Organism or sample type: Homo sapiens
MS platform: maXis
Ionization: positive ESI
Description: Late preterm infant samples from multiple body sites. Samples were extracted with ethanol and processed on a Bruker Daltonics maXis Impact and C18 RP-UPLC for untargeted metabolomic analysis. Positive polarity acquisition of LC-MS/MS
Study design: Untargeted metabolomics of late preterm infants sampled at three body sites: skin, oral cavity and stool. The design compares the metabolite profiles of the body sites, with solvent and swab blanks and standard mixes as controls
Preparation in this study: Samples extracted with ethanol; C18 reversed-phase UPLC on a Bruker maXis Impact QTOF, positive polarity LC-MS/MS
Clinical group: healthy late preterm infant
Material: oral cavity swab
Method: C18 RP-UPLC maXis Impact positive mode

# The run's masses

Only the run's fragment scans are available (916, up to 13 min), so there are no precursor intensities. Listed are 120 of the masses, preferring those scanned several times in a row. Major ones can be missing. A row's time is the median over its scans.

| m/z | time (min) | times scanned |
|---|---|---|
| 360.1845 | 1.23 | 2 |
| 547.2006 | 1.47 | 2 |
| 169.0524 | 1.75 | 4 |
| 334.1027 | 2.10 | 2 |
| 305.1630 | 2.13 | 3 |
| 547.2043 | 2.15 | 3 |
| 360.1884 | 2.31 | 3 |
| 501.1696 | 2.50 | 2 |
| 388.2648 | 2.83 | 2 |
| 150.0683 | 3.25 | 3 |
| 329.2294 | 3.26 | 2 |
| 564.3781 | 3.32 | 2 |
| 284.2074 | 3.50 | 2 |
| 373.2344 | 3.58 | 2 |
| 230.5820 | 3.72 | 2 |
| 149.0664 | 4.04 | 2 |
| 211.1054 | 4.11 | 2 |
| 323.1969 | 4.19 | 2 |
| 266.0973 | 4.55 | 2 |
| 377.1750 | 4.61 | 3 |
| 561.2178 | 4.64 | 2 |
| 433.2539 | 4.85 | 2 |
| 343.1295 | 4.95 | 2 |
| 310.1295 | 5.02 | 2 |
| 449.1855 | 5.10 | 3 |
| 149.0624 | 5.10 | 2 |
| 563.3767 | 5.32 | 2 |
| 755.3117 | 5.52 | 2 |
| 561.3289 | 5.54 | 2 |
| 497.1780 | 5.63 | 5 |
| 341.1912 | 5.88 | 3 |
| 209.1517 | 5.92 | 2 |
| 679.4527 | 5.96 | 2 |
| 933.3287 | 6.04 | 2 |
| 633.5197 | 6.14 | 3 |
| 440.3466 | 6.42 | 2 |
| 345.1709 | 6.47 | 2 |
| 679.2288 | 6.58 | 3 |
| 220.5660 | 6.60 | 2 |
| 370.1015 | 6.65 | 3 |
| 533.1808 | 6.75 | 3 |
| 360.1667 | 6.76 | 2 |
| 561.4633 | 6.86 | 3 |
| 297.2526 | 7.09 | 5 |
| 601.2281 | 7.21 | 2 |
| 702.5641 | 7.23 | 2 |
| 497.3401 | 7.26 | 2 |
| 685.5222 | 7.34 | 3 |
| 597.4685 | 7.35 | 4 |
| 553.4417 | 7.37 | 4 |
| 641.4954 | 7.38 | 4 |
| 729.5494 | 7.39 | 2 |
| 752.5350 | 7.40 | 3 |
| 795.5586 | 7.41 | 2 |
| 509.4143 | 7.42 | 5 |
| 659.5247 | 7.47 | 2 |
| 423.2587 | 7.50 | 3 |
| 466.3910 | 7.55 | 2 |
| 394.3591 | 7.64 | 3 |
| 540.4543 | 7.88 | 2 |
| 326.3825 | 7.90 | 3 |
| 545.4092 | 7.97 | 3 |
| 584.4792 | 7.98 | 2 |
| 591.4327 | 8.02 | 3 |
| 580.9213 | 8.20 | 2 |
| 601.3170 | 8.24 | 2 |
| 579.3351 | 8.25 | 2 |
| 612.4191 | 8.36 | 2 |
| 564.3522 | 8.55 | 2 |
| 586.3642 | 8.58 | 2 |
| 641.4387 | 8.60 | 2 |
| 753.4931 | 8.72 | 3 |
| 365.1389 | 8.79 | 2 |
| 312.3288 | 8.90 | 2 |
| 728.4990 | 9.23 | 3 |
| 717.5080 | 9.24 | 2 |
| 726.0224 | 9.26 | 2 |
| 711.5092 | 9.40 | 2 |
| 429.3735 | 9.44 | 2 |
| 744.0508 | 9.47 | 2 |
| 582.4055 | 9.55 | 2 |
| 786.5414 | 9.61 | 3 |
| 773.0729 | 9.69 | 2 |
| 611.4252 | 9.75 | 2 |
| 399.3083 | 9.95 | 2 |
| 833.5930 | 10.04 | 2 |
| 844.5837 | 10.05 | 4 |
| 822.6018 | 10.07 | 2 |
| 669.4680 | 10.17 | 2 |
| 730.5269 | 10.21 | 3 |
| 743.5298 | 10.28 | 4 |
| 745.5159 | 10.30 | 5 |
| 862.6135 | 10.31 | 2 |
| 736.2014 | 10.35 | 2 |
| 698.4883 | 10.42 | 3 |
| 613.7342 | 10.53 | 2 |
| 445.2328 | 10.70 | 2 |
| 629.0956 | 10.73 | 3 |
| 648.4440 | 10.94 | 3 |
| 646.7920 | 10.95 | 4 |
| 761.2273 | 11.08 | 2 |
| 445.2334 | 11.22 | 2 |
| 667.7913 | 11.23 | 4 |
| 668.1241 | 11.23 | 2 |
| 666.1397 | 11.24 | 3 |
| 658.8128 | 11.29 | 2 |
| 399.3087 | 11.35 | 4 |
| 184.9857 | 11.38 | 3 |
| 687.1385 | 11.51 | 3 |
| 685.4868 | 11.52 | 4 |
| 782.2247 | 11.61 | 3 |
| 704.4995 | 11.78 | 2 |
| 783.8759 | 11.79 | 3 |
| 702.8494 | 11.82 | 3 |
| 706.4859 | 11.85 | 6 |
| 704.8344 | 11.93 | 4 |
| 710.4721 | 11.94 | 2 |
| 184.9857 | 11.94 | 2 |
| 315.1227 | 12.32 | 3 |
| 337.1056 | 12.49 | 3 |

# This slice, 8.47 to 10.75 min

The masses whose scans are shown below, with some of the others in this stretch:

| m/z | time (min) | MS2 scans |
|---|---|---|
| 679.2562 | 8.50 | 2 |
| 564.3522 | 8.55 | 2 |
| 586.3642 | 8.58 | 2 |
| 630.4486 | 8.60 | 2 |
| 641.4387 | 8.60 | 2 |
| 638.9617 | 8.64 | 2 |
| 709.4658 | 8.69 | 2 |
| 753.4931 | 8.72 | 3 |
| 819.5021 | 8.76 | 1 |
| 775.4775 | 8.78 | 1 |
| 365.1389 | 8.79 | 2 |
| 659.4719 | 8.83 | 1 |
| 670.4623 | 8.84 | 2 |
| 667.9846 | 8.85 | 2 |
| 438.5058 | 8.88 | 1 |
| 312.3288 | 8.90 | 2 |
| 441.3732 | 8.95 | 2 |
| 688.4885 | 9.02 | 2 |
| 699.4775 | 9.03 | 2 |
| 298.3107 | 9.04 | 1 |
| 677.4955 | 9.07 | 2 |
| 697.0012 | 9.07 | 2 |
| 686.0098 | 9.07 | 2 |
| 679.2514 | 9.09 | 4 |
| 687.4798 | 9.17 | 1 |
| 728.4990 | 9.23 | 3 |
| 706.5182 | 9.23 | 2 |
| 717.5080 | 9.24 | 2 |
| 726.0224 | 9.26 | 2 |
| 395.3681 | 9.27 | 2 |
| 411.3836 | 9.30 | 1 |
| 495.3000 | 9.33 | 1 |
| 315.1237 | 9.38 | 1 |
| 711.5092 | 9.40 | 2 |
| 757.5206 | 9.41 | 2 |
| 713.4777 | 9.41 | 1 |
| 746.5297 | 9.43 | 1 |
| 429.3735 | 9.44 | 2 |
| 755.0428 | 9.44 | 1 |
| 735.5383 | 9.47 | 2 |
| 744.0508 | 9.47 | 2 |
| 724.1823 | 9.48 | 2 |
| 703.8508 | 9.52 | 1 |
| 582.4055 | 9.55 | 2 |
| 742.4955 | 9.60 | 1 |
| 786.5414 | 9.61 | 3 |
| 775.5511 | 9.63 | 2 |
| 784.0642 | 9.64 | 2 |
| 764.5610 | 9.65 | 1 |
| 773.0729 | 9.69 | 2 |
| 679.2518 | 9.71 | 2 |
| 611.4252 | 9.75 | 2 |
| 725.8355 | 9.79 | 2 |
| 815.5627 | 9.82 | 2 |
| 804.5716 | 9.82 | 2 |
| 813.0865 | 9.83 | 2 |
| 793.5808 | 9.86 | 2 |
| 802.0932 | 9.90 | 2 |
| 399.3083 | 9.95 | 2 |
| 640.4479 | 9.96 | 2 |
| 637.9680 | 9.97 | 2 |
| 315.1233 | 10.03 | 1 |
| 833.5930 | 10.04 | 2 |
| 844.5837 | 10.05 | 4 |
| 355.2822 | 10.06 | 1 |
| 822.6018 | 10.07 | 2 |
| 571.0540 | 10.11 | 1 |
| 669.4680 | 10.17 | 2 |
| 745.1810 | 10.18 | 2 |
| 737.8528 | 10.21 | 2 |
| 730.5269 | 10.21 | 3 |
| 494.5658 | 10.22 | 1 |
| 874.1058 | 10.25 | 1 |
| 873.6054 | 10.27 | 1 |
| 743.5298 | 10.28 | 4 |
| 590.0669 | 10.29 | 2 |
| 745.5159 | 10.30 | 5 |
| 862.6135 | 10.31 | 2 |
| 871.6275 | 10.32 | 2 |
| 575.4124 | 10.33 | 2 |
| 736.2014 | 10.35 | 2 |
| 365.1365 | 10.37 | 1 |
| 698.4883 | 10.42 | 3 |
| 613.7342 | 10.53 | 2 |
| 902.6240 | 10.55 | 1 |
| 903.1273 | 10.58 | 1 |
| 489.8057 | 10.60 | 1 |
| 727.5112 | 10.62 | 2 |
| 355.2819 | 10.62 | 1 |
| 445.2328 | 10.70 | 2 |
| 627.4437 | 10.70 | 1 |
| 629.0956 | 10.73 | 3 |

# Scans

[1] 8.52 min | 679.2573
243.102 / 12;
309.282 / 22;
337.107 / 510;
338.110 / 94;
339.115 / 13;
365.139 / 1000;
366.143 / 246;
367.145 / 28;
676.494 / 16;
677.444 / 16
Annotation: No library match. Tentative formulas, best first: C33H43O15+ 0.28.

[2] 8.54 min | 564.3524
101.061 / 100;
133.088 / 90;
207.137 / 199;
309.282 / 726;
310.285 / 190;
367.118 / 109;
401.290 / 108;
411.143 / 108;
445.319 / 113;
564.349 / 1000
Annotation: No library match. Formula: undetermined.

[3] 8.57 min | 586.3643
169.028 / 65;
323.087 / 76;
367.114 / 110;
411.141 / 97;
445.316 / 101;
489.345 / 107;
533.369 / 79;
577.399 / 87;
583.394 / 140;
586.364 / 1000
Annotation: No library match. Formula: undetermined.

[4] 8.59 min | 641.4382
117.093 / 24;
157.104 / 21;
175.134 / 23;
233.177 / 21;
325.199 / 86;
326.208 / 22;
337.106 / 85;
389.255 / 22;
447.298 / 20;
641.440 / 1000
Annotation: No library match. Formula: undetermined. Fragments with one fitting formula: 117.093 C6H13O2+.

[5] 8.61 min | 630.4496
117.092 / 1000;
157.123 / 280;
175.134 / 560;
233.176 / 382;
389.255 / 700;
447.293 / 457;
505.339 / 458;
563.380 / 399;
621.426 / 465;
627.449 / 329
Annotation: Ion formula probably C32H65NNaO9+. Another ion of the same compound would help confirm this. Estimated probability 0.54.
Peak assignments: 117.092 = C6H13O2+; 157.123 = C9H17O2+; 175.134 = C9H19O3+; 233.176 = C12H25O4+

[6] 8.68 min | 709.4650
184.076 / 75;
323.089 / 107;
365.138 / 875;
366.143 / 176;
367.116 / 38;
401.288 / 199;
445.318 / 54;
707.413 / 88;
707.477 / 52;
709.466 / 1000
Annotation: Ion formula probably C37H71KN2O6P+. Another ion of the same compound would help confirm this.

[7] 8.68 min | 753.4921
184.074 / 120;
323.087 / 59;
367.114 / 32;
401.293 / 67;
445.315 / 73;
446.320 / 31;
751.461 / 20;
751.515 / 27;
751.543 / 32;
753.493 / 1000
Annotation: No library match. Tentative formulas, best first: C45H69O9+ 0.15.

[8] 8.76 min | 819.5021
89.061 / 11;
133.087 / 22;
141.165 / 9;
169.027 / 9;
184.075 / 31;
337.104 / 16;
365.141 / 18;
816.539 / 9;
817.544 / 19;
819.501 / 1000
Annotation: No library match. Formula: undetermined. Fragments with one fitting formula: 141.165 C10H21+, 89.061 C4H9O2+.

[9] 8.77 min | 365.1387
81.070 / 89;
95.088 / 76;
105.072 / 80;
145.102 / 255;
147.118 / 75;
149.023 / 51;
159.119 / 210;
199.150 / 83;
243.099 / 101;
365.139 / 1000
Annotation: Ion formula probably C22H21O5+. Estimated probability 0.68.
Peak assignments: 81.070 = C6H9+; 105.072 = C8H9+; 145.102 = C11H13+; 147.118 = C11H15+; 149.023 = C8H5O3+; 159.119 = C12H15+; 243.099 = C15H15O3+; 365.139 = C22H21O5+ precursor

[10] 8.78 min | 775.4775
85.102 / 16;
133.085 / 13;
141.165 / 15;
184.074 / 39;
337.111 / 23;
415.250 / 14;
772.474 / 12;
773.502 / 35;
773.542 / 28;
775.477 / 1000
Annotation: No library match. Formula: undetermined. Fragments with one fitting formula: 141.165 C10H21+, 85.102 C6H13+.

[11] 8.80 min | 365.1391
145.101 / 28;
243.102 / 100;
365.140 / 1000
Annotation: Ion formula probably C20H22NaO5+. A better scan would help confirm this. Estimated probability 0.72.
Peak assignments: 145.101 = C11H13+; 365.140 = C20H22NaO5+ precursor

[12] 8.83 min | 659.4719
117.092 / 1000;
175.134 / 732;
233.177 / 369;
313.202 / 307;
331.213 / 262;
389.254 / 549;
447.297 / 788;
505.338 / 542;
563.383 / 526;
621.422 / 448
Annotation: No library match. Tentative formulas, best first: C36H67O10+ 0.33.

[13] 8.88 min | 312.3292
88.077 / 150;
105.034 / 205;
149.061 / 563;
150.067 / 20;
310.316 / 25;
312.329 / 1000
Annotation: The ion is C20H42NO+. A better scan would help confirm this.

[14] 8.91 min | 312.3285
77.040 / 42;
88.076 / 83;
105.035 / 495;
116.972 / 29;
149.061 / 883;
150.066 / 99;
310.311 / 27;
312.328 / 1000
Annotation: The ion is C20H42NO+. A better scan would help confirm this.

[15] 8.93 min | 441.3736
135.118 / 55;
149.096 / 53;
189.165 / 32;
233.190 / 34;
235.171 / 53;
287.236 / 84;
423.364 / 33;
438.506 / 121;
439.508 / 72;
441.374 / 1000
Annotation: Ion C30H49O2+, likely [M+H]+ of C30H48O2; structure open. A better scan would help confirm this. Estimated probability 0.71.
Candidates for C30H48O2 [M+H]+, with the chance of each: 11-oxo-alpha-amyrin, CC1CCC2(C)CCC3(C)C(=CC(=O)C4C5(C)CCC(O)C(C)(C)C5CCC43C)C2C1C: 0.12; 11-oxo-beta-amyrin, CC1(C)CCC2(C)CCC3(C)C(=CC(=O)C4C5(C)CCC(O)C(C)(C)C5CCC43C)C2C1: 0.10; something else: 0.78
Peak assignments: 135.118 = C10H15+; 149.096 = C10H13O+; 189.165 = C14H21+; 233.190 = C16H25O+; 235.171 = C15H23O2+; 287.236 = C20H31O+; 423.364 = C30H47O+ (H2O lost); 441.374 = C30H49O2+ precursor

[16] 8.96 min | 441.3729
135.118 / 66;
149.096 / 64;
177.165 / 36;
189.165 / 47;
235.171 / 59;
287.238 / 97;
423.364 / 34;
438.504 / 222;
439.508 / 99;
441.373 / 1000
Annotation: The ion is C30H49O2+. Estimated probability 1.00. Class: Prenol lipids.
Peak assignments: 135.118 = C10H15+; 149.096 = C10H13O+; 177.165 = C13H21+; 189.165 = C14H21+; 235.171 = C15H23O2+; 287.238 = C20H31O+; 423.364 = C30H47O+ (H2O lost); 441.373 = C30H49O2+ precursor

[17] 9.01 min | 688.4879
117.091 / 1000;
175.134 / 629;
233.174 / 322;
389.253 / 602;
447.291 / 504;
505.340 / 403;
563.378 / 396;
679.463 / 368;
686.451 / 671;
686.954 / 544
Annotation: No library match. Formula: undetermined.

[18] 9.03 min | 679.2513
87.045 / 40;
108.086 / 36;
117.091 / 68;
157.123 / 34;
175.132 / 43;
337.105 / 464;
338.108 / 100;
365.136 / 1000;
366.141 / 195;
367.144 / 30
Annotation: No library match. Tentative formulas, best first: C40H39O10+ 0.12.

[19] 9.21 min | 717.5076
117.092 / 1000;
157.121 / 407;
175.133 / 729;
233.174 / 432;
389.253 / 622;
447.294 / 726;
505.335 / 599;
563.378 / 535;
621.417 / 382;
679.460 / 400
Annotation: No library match. Formula: undetermined.

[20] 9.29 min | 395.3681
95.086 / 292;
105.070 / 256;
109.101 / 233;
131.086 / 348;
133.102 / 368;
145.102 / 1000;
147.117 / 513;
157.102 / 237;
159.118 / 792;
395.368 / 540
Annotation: Ion C29H47+, likely [M+H-2H2O]+ of C29H50O2; structure open. Estimated probability 0.90. Class: Steroids and steroid derivatives.
Peak assignments: 95.086 = C7H11+; 105.070 = C8H9+; 109.101 = C8H13+; 131.086 = C10H11+; 133.102 = C10H13+; 145.102 = C11H13+; 147.117 = C11H15+; 157.102 = C12H13+; 159.118 = C12H15+; 395.368 = C29H47+ precursor

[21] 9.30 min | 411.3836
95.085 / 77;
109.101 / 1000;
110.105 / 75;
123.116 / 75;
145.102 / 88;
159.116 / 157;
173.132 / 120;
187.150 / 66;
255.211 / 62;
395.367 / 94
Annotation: Ion C26H51O3+, likely [M+H]+ of C26H50O3; structure open. A better scan would help confirm this. Estimated probability 0.87.
Peak assignments: 95.085 = C7H11+; 109.101 = C8H13+; 123.116 = C9H15+; 145.102 = C11H13+; 159.116 = C12H15+; 173.132 = C13H17+; 187.150 = C14H19+

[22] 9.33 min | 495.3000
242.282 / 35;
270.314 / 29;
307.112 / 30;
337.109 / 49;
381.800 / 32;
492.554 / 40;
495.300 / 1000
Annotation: The ion is C29H45NaO3P+. Another ion of the same compound would help confirm this.

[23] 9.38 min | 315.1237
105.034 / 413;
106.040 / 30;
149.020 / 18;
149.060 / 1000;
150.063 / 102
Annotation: Likely Diethylene glycol dibenzoate, O=C(OCCOCCOC(=O)c1ccccc1)c1ccccc1 or a close isomer (C18H18O5, [M+H]+). Estimated probability 0.89.
Candidates for C18H18O5 [M+H]+, with the chance of each: Diethylene glycol dibenzoate, O=C(OCCOCCOC(=O)c1ccccc1)c1ccccc1: 0.42; something else: 0.58
Peak assignments: 105.034 = C7H5O+; 149.060 = C9H9O2+

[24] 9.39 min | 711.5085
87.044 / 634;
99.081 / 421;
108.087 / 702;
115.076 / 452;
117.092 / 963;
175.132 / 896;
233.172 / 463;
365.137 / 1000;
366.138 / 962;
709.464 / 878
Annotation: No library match. Formula: undetermined. Fragments with one fitting formula: 87.044 C4H7O2+.

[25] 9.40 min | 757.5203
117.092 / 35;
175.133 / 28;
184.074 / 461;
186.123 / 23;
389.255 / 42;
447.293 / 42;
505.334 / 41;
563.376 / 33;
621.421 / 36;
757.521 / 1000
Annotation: Ion formula probably C42H75N2NaO6P+. Another ion of the same compound would help confirm this. Estimated probability 0.76.
Peak assignments: 117.092 = C6H13O2+; 175.133 = C9H19O3+; 757.521 = C42H75N2NaO6P+ precursor

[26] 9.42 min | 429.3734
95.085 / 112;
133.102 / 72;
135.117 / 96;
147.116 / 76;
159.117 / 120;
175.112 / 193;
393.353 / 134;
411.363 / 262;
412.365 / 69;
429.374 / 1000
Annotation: [M+H]+ of C29H48O2; a weak lead is CCC(CCC(C)C1CCC2C3C(=O)C=C4CC(O)CCC4(C)C3CCC12C)C(C)C or something close to it. Estimated probability 0.51. Class: Steroids and steroid derivatives.
Candidates for C29H48O2 [M+H]+, with the chance of each: CCC(CCC(C)C1CCC2C3C(=O)C=C4CC(O)CCC4(C)C3CCC12C)C(C)C: 0.24; 6alpha-hydroxystigmast-4-en-3-one, CCC(CCC(C)C1CCC2C3CC(O)C4=CC(=O)CCC4(C)C3CCC12C)C(C)C: 0.10; CCC(CCC(C)C1CCC2C3C(C=O)=C4CC(O)CCC4(C)C3CCC12C)C(C)C: 0.05; something else: 0.61
Peak assignments: 95.085 = C7H11+; 133.102 = C10H13+; 135.117 = C10H15+; 147.116 = C11H15+; 159.117 = C12H15+; 175.112 = C12H15O+; 393.353 = C29H45+ (2 H2O lost); 411.363 = C29H47O+ (H2O lost); 429.374 = C29H49O2+ precursor

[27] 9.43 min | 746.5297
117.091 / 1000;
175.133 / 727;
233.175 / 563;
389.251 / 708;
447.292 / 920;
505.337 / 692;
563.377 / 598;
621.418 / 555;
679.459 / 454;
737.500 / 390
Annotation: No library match. Tentative formulas, best first: C40H77NO9P+ 0.17.

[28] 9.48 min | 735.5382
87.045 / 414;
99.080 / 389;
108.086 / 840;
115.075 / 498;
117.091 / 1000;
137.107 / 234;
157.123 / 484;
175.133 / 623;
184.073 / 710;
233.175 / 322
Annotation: Ion formula probably C42H76N2O6P+. A better scan would help confirm this. Estimated probability 0.76.
Peak assignments: 87.045 = C4H7O2+; 99.080 = C6H11O+; 115.075 = C6H11O2+; 117.091 = C6H13O2+; 137.107 = C8H13N2+; 157.123 = C9H17O2+; 175.133 = C9H19O3+; 184.073 = C5H15NO4P+

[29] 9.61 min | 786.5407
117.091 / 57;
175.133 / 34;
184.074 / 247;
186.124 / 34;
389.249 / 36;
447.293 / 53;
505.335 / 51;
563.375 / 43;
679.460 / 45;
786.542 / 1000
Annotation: Ion formula probably C44H78NNaO7P+. Another ion of the same compound would help confirm this. Estimated probability 0.78.
Peak assignments: 117.091 = C6H13O2+; 175.133 = C9H19O3+; 186.124 = C11H17NNa+; 786.542 = C44H78NNaO7P+ precursor

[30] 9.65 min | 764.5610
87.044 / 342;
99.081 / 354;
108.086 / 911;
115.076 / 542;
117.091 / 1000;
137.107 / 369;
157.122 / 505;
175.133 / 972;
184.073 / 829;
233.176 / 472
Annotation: Lipid: PC O-36:6 (C44H78NO7P, [M+H]+).
Peak assignments: 87.044 = C4H7O2+; 99.081 = C6H11O+; 115.076 = C6H11O2+; 117.091 = C6H13O2+; 157.122 = C9H17O2+; 175.133 = C9H19O3+; 184.073 = C5H15NO4P+; 233.176 = C12H25O4+

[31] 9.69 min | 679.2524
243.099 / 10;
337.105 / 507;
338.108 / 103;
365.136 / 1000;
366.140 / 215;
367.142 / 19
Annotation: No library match. Tentative formulas, best first: C40H39O10+ 0.17.

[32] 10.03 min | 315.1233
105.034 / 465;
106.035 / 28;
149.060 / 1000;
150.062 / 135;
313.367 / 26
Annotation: Likely Diethylene glycol dibenzoate, O=C(OCCOCCOC(=O)c1ccccc1)c1ccccc1 or a close isomer (C18H18O5, [M+H]+). Estimated probability 0.89.
Candidates for C18H18O5 [M+H]+, with the chance of each: Diethylene glycol dibenzoate, O=C(OCCOCCOC(=O)c1ccccc1)c1ccccc1: 0.42; something else: 0.58
Peak assignments: 105.034 = C7H5O+; 149.060 = C9H9O2+

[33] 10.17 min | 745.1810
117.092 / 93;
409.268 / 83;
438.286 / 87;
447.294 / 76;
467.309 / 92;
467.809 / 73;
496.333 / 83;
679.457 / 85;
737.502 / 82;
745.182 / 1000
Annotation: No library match. Formula: undetermined.

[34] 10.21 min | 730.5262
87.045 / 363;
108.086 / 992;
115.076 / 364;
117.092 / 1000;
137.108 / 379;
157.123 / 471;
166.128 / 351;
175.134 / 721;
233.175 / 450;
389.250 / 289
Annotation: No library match. Formula: undetermined. Fragments with one fitting formula: 137.108 C8H13N2+, 87.045 C4H7O2+.

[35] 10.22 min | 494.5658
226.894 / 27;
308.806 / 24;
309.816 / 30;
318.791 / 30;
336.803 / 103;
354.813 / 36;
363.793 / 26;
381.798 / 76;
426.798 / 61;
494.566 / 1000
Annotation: Reads as inorganic or metal-containing ion. Estimated probability 0.80.

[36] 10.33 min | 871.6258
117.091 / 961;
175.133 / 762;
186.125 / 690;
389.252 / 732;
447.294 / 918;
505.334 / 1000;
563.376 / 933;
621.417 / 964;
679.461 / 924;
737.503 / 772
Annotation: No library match. Formula: undetermined.

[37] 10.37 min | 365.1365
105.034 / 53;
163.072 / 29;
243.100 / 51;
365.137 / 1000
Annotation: Ion C20H22NaO5+, likely [M+Na]+ of C20H22O5; structure open. Estimated probability 0.73.
Candidates for C20H22O5 [M+Na]+, with the chance of each: Di(propylene glycol) dibenzoate, CC(COCC(C)OC(=O)c1ccccc1)OC(=O)c1ccccc1: 0.47; 2-(2-benzoyloxypropoxy)propyl benzoate, CC(COC(=O)c1ccccc1)OCC(C)OC(=O)c1ccccc1: 0.13; 3-(3-benzoyloxypropoxy)propyl benzoate, O=C(OCCCOCCCOC(=O)c1ccccc1)c1ccccc1: 0.03; something else: 0.37
Peak assignments: 105.034 = C7H5O+; 163.072 = C8H12NaO2+; 365.137 = C20H22NaO5+ precursor

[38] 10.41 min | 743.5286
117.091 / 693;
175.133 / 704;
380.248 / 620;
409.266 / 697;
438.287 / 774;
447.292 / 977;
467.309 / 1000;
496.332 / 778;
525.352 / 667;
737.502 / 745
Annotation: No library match. Formula: undetermined.

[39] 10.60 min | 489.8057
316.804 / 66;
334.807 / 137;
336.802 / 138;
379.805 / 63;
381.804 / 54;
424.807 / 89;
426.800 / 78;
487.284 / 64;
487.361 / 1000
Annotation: Reads as inorganic or metal-containing ion. Estimated probability 0.80.

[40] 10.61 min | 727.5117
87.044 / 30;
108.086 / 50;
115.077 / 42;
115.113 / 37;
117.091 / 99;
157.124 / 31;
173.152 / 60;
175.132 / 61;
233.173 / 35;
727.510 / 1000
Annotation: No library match. Tentative formulas, best first: C39H71N2O10+ 0.09. Fragments with one fitting formula: 87.044 C4H7O2+.

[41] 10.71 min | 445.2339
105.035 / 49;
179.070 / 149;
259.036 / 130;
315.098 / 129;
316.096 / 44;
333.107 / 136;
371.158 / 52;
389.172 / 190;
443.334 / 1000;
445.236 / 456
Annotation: Ion formula probably C20H39NaO7P+.

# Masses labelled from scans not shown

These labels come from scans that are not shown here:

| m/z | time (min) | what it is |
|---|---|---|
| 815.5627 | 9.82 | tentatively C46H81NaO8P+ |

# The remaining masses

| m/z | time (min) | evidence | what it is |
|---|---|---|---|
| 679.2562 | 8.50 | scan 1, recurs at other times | unassigned (perhaps background, or a peak's tail) |
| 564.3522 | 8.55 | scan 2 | unassigned |
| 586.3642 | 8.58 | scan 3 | unassigned |
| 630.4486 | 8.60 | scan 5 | tentatively C32H65NNaO9+ |
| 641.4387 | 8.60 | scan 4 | unassigned |
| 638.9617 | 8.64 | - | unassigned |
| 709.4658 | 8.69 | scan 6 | tentatively C37H71KN2O6P+ |
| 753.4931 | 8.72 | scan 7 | unassigned |
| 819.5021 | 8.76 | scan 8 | unassigned |
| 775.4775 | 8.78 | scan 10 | unassigned |
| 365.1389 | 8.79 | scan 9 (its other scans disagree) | tentatively C22H21O5+ |
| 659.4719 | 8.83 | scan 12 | unassigned |
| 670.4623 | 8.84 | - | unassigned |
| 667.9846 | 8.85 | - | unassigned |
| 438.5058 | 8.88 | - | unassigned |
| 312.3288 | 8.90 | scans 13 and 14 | probably C20H42NO+ |
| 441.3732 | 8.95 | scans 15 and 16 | probably C30H48O2 [M+H]+ |
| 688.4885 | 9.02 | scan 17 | unassigned |
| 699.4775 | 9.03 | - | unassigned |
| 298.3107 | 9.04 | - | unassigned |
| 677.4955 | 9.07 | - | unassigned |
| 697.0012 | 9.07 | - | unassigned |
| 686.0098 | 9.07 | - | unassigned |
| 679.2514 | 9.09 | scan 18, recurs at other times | unassigned (perhaps background, or a peak's tail) |
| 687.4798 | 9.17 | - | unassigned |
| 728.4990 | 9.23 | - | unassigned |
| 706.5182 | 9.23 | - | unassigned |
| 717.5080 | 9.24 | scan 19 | unassigned |
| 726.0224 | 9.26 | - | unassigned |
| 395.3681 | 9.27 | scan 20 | probably C29H50O2 [M+H-2H2O]+ |
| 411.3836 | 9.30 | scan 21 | probably C26H50O3 [M+H]+ |
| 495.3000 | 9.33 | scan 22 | probably C29H45NaO3P+ |
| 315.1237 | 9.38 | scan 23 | likely Diethylene glycol dibenzoate or an isomer, C18H18O5 [M+H]+, usually a lab contaminant |
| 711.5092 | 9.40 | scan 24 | unassigned |
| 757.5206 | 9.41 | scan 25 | tentatively C42H75N2NaO6P+ |
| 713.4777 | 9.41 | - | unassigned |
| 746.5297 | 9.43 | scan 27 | unassigned |
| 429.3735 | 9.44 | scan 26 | tentatively CCC(CCC(C)C1CCC2C3C(=O)C=C4CC(O)CCC4(C)C3CCC12C)C(C)C or an isomer, C29H48O2 [M+H]+ |
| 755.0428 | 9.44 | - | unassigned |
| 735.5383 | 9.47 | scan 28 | tentatively C42H76N2O6P+ |
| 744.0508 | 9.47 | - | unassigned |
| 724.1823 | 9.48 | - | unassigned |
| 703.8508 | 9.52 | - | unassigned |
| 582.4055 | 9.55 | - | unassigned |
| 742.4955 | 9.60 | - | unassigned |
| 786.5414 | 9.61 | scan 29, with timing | probably [M+Na]+ of the molecule that gives 764.5610 (PC O-36:6) |
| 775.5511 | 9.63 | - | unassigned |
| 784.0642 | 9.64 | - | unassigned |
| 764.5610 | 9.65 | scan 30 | PC O-36:6, C44H78NO7P [M+H]+ |
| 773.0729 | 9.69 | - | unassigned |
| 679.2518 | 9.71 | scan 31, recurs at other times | unassigned (perhaps background, or a peak's tail) |
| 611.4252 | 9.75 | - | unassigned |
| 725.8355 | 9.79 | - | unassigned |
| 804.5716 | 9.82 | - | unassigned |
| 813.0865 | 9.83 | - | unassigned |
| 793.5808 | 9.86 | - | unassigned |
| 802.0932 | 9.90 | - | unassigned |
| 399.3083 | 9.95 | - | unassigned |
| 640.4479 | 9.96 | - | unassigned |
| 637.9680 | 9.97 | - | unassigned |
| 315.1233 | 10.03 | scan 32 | likely Diethylene glycol dibenzoate or an isomer, C18H18O5 [M+H]+, usually a lab contaminant |
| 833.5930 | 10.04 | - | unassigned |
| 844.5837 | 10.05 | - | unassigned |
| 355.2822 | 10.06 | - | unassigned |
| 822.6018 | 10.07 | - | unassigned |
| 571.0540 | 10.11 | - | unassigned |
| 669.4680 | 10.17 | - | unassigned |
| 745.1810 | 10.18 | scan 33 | unassigned |
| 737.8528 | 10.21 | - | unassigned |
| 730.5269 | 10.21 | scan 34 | unassigned |
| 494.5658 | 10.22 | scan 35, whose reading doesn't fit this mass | unassigned |
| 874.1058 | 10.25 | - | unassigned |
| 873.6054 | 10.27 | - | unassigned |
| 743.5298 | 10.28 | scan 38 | unassigned |
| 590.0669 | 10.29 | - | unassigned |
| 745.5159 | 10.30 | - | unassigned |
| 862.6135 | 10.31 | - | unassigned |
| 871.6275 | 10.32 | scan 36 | unassigned |
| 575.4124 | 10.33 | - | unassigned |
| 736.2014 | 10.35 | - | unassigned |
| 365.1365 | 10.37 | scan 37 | probably C20H22O5 [M+Na]+ |
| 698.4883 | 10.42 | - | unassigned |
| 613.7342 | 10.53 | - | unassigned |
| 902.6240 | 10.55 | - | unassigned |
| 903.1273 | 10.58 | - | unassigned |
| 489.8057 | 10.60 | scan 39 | probably an inorganic or metal-containing ion |
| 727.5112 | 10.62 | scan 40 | unassigned |
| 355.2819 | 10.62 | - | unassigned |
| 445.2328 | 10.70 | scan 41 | tentatively C20H39NaO7P+ |
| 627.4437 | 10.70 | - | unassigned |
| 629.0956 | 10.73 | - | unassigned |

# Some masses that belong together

- At 9.65 min, 2 masses probably come from one molecule, PC O-36:6 (C44H78NO7P): 764.5610 [M+H]+ and 786.5414 [M+Na]+.